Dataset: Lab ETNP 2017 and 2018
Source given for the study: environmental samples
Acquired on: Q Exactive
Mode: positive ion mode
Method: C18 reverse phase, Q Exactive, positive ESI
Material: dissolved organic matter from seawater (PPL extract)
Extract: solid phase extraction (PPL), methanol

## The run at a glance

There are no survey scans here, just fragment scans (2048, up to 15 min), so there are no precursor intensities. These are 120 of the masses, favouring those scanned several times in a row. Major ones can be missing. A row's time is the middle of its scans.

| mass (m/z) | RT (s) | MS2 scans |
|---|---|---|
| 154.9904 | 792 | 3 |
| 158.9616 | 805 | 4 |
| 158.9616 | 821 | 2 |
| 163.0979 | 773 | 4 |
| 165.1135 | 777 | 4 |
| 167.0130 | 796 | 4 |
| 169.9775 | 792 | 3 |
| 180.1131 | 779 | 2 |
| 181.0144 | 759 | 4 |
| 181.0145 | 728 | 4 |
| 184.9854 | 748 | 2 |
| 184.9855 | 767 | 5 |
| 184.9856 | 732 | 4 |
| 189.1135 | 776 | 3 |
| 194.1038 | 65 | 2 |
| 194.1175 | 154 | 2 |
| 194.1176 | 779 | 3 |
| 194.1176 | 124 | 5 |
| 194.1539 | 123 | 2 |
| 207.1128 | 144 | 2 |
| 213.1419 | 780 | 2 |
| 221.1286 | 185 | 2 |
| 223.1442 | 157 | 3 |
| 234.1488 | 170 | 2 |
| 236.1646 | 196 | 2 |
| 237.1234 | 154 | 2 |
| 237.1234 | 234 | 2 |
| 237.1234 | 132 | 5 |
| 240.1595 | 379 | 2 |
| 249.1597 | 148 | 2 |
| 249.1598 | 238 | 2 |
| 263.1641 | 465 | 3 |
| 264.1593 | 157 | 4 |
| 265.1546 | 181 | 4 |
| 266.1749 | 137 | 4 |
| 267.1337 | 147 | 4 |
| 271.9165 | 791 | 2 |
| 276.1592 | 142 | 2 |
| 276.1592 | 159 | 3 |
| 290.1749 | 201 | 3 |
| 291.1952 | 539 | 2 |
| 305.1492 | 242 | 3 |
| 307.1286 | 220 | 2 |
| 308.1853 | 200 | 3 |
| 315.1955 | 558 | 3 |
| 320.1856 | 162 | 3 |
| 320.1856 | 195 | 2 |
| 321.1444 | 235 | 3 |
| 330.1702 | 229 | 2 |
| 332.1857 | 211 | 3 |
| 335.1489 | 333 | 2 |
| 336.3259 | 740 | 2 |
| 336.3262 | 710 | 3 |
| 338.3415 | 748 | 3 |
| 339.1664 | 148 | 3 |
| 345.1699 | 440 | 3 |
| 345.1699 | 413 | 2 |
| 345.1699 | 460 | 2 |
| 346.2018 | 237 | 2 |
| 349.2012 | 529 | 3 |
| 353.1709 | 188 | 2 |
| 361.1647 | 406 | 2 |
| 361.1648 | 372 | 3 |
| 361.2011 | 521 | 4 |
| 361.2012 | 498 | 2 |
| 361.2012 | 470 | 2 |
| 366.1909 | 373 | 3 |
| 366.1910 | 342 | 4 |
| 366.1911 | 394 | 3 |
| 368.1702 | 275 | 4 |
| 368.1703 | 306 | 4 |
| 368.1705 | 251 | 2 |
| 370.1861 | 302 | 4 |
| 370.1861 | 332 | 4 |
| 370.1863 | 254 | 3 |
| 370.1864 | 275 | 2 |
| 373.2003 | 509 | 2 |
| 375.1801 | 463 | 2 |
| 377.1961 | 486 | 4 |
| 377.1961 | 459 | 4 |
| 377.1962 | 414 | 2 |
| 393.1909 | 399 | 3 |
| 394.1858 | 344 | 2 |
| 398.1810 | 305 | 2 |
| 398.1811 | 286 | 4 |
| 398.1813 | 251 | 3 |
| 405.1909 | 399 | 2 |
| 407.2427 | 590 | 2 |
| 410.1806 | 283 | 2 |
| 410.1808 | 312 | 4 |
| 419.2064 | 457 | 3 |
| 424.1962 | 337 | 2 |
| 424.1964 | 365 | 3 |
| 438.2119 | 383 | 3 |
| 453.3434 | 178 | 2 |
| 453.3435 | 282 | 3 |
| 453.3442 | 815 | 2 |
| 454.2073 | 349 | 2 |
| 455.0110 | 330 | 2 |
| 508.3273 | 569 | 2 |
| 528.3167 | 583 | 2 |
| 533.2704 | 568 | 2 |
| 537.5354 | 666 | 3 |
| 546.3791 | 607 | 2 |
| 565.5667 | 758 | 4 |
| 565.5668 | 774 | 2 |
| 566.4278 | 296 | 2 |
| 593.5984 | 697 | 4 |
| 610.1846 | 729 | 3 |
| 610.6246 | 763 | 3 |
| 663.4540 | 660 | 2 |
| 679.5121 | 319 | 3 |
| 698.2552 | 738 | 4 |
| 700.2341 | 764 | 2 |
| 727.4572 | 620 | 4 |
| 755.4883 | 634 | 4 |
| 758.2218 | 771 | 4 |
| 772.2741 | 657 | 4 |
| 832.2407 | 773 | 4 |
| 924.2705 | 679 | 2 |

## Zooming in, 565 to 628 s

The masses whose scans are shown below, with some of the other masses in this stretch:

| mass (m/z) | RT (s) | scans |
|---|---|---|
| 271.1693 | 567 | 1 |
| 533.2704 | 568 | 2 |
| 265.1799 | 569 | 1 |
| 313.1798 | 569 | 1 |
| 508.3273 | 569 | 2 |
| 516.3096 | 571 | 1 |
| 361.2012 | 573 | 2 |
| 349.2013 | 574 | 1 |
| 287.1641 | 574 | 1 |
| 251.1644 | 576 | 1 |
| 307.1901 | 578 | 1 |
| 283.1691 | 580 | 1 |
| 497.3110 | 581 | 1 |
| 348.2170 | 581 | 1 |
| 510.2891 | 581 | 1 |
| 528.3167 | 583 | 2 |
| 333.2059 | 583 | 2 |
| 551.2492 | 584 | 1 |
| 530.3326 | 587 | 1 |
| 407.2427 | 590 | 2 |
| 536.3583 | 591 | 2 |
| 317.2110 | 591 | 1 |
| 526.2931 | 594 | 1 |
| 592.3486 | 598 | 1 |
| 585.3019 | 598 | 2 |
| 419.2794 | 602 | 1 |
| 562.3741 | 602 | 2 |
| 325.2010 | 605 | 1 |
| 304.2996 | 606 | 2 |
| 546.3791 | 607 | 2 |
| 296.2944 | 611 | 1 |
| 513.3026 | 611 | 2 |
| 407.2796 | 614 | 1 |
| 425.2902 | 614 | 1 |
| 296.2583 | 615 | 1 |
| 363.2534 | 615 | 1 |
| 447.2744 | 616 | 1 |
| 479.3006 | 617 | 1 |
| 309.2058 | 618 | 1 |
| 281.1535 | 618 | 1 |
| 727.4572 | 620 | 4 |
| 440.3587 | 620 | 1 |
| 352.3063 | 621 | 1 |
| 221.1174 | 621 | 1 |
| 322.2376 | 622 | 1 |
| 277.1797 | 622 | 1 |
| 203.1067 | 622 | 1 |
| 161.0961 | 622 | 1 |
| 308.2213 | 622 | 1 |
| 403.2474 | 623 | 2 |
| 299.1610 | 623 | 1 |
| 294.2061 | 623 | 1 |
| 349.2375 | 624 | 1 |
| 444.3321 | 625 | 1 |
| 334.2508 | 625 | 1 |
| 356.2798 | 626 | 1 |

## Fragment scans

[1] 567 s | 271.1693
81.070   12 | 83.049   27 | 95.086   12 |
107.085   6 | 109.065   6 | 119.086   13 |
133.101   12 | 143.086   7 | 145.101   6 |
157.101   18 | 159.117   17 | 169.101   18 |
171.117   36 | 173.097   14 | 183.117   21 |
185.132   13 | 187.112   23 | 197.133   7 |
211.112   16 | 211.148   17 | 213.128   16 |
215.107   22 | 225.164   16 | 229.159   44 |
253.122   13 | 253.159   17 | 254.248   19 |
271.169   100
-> The ion is C18H23O2+.
Peak assignments: 81.070 C6H9+; 83.049 C5H7O+; 95.086 C7H11+; 107.085 C8H11+; 109.065 C7H9O+; 119.086 C9H11+; 133.101 C10H13+; 143.086 C11H11+; 145.101 C11H13+; 157.101 C12H13+; 159.117 C12H15+; 169.101 C13H13+; 171.117 C13H15+; 173.097 C12H13O+; 183.117 C14H15+; 185.132 C14H17+; 187.112 C13H15O+; 197.133 C15H17+; 211.112 C15H15O+; 211.148 C16H19+; 213.128 C15H17O+; 215.107 C14H15O2+; 225.164 C17H21+; 229.159 C16H21O+; 253.159 C18H21O+; 271.169 precursor

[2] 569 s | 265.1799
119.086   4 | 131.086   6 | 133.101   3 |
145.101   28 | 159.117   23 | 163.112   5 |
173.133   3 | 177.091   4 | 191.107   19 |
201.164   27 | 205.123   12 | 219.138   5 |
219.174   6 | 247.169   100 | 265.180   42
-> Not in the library, but it fragments like parthenolide (C=C1C(=O)OC2C1CCC(C)=CCCC1(C)OC21) offset by +16.0313 = +CH4. So [M+H]+ of C16H24O3. Treat the relationship as a lead only.
Peak assignments: 119.086 C9H11+; 131.086 C10H11+; 133.101 C10H13+; 145.101 C11H13+; 159.117 C12H15+; 163.112 C11H15O+; 173.133 C13H17+; 191.107 C12H15O2+; 201.164 C15H21+; 205.123 C13H17O2+; 219.138 C14H19O2+; 219.174 C15H23O+; 247.169 C16H23O2+; 265.180 precursor

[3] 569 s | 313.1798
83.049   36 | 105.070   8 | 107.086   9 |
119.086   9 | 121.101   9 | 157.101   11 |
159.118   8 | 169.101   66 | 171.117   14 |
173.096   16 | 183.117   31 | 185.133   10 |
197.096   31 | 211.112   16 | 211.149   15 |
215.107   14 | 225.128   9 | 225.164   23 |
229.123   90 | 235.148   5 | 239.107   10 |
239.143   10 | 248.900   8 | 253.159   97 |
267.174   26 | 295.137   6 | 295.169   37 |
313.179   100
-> The ion is C20H25O3+.
Peak assignments: 83.049 C5H7O+; 105.070 C8H9+; 107.086 C8H11+; 119.086 C9H11+; 121.101 C9H13+; 157.101 C12H13+; 159.118 C12H15+; 169.101 C13H13+; 171.117 C13H15+; 173.096 C12H13O+; 183.117 C14H15+; 185.133 C14H17+; 197.096 C14H13O+; 211.112 C15H15O+; 211.149 C16H19+; 215.107 C14H15O2+; 225.128 C16H17O+; 225.164 C17H21+; 229.123 C15H17O2+; 235.148 C18H19+; 239.107 C16H15O2+; 239.143 C17H19O+; 253.159 C18H21O+; 267.174 C19H23O+; 295.169 C20H23O2+; 313.179 precursor

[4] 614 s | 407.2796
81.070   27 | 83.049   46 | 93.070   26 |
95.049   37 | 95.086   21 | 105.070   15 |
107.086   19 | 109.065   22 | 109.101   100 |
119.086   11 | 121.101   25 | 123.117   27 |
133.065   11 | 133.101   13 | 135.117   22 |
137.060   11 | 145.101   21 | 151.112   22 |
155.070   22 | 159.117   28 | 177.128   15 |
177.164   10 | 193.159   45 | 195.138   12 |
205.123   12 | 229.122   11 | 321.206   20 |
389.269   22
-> The ion is C24H39O5+.
Peak assignments: 81.070 C6H9+; 83.049 C5H7O+; 93.070 C7H9+; 95.049 C6H7O+; 95.086 C7H11+; 105.070 C8H9+; 107.086 C8H11+; 109.065 C7H9O+; 109.101 C8H13+; 119.086 C9H11+; 121.101 C9H13+; 123.117 C9H15+; 133.065 C9H9O+; 133.101 C10H13+; 135.117 C10H15+; 137.060 C8H9O2+; 145.101 C11H13+; 151.112 C10H15O+; 155.070 C8H11O3+; 159.117 C12H15+; 177.128 C12H17O+; 177.164 C13H21+; 193.159 C13H21O+; 195.138 C12H19O2+; 205.123 C13H17O2+; 321.206 C19H29O4+; 389.269 C24H37O4+

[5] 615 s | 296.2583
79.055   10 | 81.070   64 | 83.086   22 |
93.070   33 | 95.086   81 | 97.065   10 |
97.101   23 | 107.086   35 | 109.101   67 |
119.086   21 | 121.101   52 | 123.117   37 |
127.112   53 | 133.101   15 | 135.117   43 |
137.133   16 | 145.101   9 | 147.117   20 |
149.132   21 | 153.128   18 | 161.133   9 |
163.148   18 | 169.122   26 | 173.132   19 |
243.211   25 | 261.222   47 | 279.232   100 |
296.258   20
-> The ion is C18H34NO2+.
Peak assignments: 79.055 C6H7+; 81.070 C6H9+; 83.086 C6H11+; 93.070 C7H9+; 95.086 C7H11+; 97.065 C6H9O+; 97.101 C7H13+; 107.086 C8H11+; 109.101 C8H13+; 119.086 C9H11+; 121.101 C9H13+; 123.117 C9H15+; 127.112 C8H15O+; 133.101 C10H13+; 135.117 C10H15+; 137.133 C10H17+; 145.101 C11H13+; 147.117 C11H15+; 149.132 C11H17+; 153.128 C10H17O+; 161.133 C12H17+; 163.148 C12H19+; 169.122 C10H17O2+; 243.211 C18H27+; 261.222 C18H29O+; 279.232 C18H31O2+; 296.258 precursor

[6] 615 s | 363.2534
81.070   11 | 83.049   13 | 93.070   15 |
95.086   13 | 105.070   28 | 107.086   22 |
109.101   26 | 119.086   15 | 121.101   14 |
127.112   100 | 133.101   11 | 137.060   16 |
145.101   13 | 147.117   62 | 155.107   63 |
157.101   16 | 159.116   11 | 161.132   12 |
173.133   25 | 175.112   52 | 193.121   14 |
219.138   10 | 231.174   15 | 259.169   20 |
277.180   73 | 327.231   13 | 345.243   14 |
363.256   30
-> The ion is C22H35O4+.
Peak assignments: 81.070 C6H9+; 83.049 C5H7O+; 93.070 C7H9+; 95.086 C7H11+; 105.070 C8H9+; 107.086 C8H11+; 109.101 C8H13+; 119.086 C9H11+; 121.101 C9H13+; 127.112 C8H15O+; 133.101 C10H13+; 137.060 C8H9O2+; 145.101 C11H13+; 147.117 C11H15+; 155.107 C9H15O2+; 157.101 C12H13+; 159.116 C12H15+; 161.132 C12H17+; 173.133 C13H17+; 175.112 C12H15O+; 193.121 C12H17O2+; 219.138 C14H19O2+; 231.174 C16H23O+; 259.169 C17H23O2+; 277.180 C17H25O3+; 327.231 C22H31O2+; 345.243 C22H33O3+; 363.256 precursor

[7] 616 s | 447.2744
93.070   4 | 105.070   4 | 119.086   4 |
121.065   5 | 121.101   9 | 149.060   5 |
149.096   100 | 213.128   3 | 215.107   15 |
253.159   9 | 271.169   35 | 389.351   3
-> The ion is C26H39O6+.
Peak assignments: 121.065 C8H9O+; 121.101 C9H13+; 149.060 C9H9O2+; 149.096 C10H13O+; 215.107 C14H15O2+; 253.159 C18H21O+; 271.169 C18H23O2+

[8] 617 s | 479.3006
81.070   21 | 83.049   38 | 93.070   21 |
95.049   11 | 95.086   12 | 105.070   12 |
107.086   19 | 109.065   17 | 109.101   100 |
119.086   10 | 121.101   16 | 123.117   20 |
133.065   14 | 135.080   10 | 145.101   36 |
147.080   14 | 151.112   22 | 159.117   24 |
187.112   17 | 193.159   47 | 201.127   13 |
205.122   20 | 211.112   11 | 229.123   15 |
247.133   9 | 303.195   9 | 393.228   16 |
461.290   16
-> The ion is C27H43O7+.
Peak assignments: 81.070 C6H9+; 83.049 C5H7O+; 93.070 C7H9+; 95.049 C6H7O+; 95.086 C7H11+; 105.070 C8H9+; 107.086 C8H11+; 109.065 C7H9O+; 109.101 C8H13+; 119.086 C9H11+; 121.101 C9H13+; 123.117 C9H15+; 133.065 C9H9O+; 135.080 C9H11O+; 145.101 C11H13+; 147.080 C10H11O+; 151.112 C10H15O+; 159.117 C12H15+; 187.112 C13H15O+; 193.159 C13H21O+; 201.127 C14H17O+; 205.122 C13H17O2+; 211.112 C15H15O+; 229.123 C15H17O2+; 247.133 C15H19O3+; 303.195 C19H27O3+; 393.228 C22H33O6+; 461.290 C27H41O6+

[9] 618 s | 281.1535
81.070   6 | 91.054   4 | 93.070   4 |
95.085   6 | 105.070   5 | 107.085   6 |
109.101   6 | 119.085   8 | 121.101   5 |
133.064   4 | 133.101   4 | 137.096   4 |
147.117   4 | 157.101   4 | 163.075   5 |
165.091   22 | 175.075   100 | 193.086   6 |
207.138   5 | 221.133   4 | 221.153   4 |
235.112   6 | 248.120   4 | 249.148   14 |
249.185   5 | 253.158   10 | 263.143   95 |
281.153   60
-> C19H21O2+; most likely C19H20O2 as [M+H]+. No structure assigned.
Peak assignments: 81.070 C6H9+; 95.085 C7H11+; 105.070 C8H9+; 107.085 C8H11+; 109.101 C8H13+; 119.085 C9H11+; 121.101 C9H13+; 133.064 C9H9O+; 137.096 C9H13O+; 147.117 C11H15+; 163.075 C10H11O2+; 165.091 C10H13O2+; 175.075 C11H11O2+; 235.112 C17H15O+; 253.158 C18H21O+; 263.143 C19H19O+; 281.153 precursor

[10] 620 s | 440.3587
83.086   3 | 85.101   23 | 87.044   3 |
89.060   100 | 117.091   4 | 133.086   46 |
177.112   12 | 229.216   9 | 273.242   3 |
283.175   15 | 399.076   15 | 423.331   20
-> C22H50NO7+; most likely C22H46O7 as [M+NH4]+. No structure assigned. Likely class: Organooxygen compounds.
Ranked candidates for C22H46O7 [M+NH4]+: CCCCCCCCCCOCCOCCOCCOCCOCCOCCO, p=0.45; CC(C)CCCCCCCOCCOCCOCCOCCOCCOCCO, p=0.06; other, p=0.49
Peak assignments: 85.101 C6H13+; 89.060 C4H9O2+; 133.086 C6H13O3+; 177.112 C8H17O4+; 229.216 C14H29O2+; 283.175 C12H27O7+; 423.331 C22H47O7+

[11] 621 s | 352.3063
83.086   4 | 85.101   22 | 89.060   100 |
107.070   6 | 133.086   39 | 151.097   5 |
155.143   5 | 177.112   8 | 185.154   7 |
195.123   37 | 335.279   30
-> C18H42NO5+; most likely C18H38O5 as [M+NH4]+. No structure assigned.
Ranked candidates for C18H38O5 [M+NH4]+: 2-[2-[2-(2-decoxyethoxy)ethoxy]ethoxy]ethanol, CCCCCCCCCCOCCOCCOCCOCCO, p=0.37; 2-[2-[2-[2-(8-methylnonoxy)ethoxy]ethoxy]ethoxy]ethanol, CC(C)CCCCCCCOCCOCCOCCOCCO, p=0.05; other, p=0.58
Peak assignments: 85.101 C6H13+; 107.070 C4H11O3+; 151.097 C6H15O4+; 155.143 C10H19O+; 185.154 C11H21O2+; 195.123 C8H19O5+; 335.279 C18H39O5+

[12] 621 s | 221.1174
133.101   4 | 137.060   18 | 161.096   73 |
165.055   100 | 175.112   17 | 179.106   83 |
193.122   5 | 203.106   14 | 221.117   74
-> The ion is C13H17O3+.
Peak assignments: 137.060 C8H9O2+; 161.096 C11H13O+; 165.055 C9H9O3+; 175.112 C12H15O+; 179.106 C11H15O2+; 193.122 C12H17O2+; 203.106 C13H15O2+; 221.117 precursor

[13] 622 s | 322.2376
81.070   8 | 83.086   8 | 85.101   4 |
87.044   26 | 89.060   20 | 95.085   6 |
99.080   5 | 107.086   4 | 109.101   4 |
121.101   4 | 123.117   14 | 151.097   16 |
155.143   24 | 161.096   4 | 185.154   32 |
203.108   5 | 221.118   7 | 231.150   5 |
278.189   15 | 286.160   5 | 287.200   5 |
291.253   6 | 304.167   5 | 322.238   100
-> The ion is C19H32NO3+.
Peak assignments: 81.070 C6H9+; 83.086 C6H11+; 85.101 C6H13+; 87.044 C4H7O2+; 95.085 C7H11+; 99.080 C6H11O+; 107.086 C8H11+; 109.101 C8H13+; 121.101 C9H13+; 123.117 C9H15+; 155.143 C10H19O+; 161.096 C11H13O+; 185.154 C11H21O2+; 287.200 C19H27O2+; 322.238 precursor

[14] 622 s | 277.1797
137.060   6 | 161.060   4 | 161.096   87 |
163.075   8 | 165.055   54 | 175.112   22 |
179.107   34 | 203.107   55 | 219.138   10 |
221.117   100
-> The ion is C17H25O3+.
Peak assignments: 137.060 C8H9O2+; 161.096 C11H13O+; 163.075 C10H11O2+; 165.055 C9H9O3+; 175.112 C12H15O+; 179.107 C11H15O2+; 203.107 C13H15O2+; 219.138 C14H19O2+; 221.117 C13H17O3+

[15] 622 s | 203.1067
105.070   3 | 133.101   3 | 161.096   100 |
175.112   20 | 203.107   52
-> The ion is C13H15O2+.
Peak assignments: 161.096 C11H13O+; 175.112 C12H15O+; 203.107 precursor

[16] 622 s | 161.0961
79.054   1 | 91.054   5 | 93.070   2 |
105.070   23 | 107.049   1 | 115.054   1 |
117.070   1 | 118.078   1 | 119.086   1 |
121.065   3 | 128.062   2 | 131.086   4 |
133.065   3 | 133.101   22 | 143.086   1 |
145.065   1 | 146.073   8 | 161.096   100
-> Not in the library, but it fragments like 4-Phenyl-3-buten-2-one (CC(=O)C=Cc1ccccc1) offset by +14.0157 = +CH2. Ion C11H13O+, neutral C11H12O. Reads as one more CH2 (methylated form or homolog). The scaffold is a hypothesis.
Peak assignments: 79.054 C6H7+; 91.054 C7H7+; 93.070 C7H9+; 105.070 C8H9+; 107.049 C7H7O+; 115.054 C9H7+; 117.070 C9H9+; 119.086 C9H11+; 121.065 C8H9O+; 131.086 C10H11+; 133.101 C10H13+; 143.086 C11H11+; 145.065 C10H9O+; 146.073 C10H10O+•; 161.096 precursor

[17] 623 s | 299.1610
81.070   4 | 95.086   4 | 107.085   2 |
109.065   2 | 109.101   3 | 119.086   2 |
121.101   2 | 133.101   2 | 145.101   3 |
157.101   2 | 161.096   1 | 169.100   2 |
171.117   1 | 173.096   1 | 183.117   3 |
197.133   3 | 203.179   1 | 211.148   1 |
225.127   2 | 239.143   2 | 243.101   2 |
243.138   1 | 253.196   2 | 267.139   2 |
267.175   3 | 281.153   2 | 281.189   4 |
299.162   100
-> The ion is C17H24NaO3+. Another ion of the same compound would help confirm this.
Peak assignments: 81.070 C6H9+; 95.086 C7H11+; 107.085 C8H11+; 109.065 C7H9O+; 109.101 C8H13+; 119.086 C9H11+; 121.101 C9H13+; 133.101 C10H13+; 145.101 C11H13+; 157.101 C12H13+; 161.096 C11H13O+; 169.100 C13H13+; 171.117 C13H15+; 173.096 C12H13O+; 183.117 C14H15+; 197.133 C15H17+; 203.179 C15H23+; 211.148 C16H19+; 225.127 C16H17O+; 239.143 C17H19O+; 243.138 C16H19O2+; 299.162 precursor

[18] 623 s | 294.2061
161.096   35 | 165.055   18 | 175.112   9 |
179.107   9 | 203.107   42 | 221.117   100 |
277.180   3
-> The ion is C17H28NO3+.
Peak assignments: 161.096 C11H13O+; 165.055 C9H9O3+; 175.112 C12H15O+; 179.107 C11H15O2+; 221.117 C13H17O3+

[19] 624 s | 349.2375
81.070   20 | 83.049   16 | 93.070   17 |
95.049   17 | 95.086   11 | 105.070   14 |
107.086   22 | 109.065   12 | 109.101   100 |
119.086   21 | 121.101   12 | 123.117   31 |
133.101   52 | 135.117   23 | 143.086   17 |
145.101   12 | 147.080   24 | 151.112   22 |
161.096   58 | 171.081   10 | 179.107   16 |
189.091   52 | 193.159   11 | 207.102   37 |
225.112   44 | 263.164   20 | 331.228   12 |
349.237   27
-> The ion is C21H33O4+.
Peak assignments: 81.070 C6H9+; 83.049 C5H7O+; 93.070 C7H9+; 95.049 C6H7O+; 95.086 C7H11+; 105.070 C8H9+; 107.086 C8H11+; 109.065 C7H9O+; 109.101 C8H13+; 119.086 C9H11+; 121.101 C9H13+; 123.117 C9H15+; 133.101 C10H13+; 135.117 C10H15+; 143.086 C11H11+; 145.101 C11H13+; 147.080 C10H11O+; 151.112 C10H15O+; 161.096 C11H13O+; 171.081 C12H11O+; 179.107 C11H15O2+; 189.091 C12H13O2+; 193.159 C13H21O+; 207.102 C12H15O3+; 225.112 C12H17O4+; 263.164 C16H23O3+; 349.237 precursor

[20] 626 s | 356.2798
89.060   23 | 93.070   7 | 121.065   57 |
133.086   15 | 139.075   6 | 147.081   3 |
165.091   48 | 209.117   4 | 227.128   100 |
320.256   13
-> The ion is C20H38NO4+. Likely class: Benzene and substituted derivatives.
Peak assignments: 93.070 C7H9+; 121.065 C8H9O+; 139.075 C8H11O2+; 165.091 C10H13O2+; 227.128 C12H19O4+

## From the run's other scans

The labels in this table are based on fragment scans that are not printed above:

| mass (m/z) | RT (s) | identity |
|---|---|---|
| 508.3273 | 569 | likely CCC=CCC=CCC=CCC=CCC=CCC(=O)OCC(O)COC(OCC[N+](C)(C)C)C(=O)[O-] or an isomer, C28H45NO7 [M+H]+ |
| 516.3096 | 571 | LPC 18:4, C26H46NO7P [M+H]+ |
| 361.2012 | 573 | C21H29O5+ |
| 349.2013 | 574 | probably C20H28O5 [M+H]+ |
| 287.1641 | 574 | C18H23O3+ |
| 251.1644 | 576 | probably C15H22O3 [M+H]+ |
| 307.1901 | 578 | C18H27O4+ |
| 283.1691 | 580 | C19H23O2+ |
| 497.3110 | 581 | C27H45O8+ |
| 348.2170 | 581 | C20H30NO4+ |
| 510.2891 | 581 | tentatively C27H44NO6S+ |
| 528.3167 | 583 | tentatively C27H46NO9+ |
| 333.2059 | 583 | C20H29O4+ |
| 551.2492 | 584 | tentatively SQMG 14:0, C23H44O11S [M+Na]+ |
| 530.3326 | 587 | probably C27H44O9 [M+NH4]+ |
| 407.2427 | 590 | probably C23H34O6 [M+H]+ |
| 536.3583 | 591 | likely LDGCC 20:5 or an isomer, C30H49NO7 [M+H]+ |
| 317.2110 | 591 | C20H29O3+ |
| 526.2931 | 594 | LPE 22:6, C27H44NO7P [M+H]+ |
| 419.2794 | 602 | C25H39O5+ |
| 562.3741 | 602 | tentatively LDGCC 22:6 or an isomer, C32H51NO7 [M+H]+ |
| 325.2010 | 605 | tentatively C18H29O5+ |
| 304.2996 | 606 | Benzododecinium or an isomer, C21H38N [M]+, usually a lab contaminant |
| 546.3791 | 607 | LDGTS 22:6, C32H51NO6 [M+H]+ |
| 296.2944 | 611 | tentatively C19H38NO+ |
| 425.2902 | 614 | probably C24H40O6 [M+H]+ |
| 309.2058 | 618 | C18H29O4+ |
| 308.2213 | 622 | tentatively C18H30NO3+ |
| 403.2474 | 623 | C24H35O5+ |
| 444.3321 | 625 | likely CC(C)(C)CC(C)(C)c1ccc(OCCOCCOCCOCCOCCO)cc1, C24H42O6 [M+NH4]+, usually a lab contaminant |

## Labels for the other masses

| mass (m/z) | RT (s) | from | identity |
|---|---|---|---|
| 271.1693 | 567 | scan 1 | C18H23O2+ |
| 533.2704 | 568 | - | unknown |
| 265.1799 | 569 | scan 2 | probably C16H24O3 [M+H]+ |
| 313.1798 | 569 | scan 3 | C20H25O3+ |
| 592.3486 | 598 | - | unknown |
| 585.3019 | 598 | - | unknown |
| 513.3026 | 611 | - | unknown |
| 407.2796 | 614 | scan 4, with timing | probably [M+H-H2O]+ of the molecule that gives 425.2902 (C24H40O6) |
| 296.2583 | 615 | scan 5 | C18H34NO2+ |
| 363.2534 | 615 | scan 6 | C22H35O4+ |
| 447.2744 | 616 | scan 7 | C26H39O6+ |
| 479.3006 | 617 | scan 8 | C27H43O7+ |
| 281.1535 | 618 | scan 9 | probably C19H20O2 [M+H]+ |
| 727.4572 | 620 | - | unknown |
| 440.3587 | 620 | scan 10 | probably C22H46O7 [M+NH4]+ |
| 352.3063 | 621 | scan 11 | probably C18H38O5 [M+NH4]+ |
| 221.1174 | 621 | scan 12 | C13H17O3+ |
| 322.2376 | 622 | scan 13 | C19H32NO3+ |
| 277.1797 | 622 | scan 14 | C17H25O3+ |
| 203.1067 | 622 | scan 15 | C13H15O2+ |
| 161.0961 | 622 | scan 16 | C11H13O+ |
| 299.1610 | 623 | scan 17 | probably C17H24NaO3+ |
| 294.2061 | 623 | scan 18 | C17H28NO3+ |
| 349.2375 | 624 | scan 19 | C21H33O4+ |
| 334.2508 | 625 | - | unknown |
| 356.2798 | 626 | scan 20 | C20H38NO4+ |

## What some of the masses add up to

- At 614 s, 2 masses probably come from one molecule, C24H40O6: 425.2902 [M+H]+ and 407.2796 [M+H-H2O]+.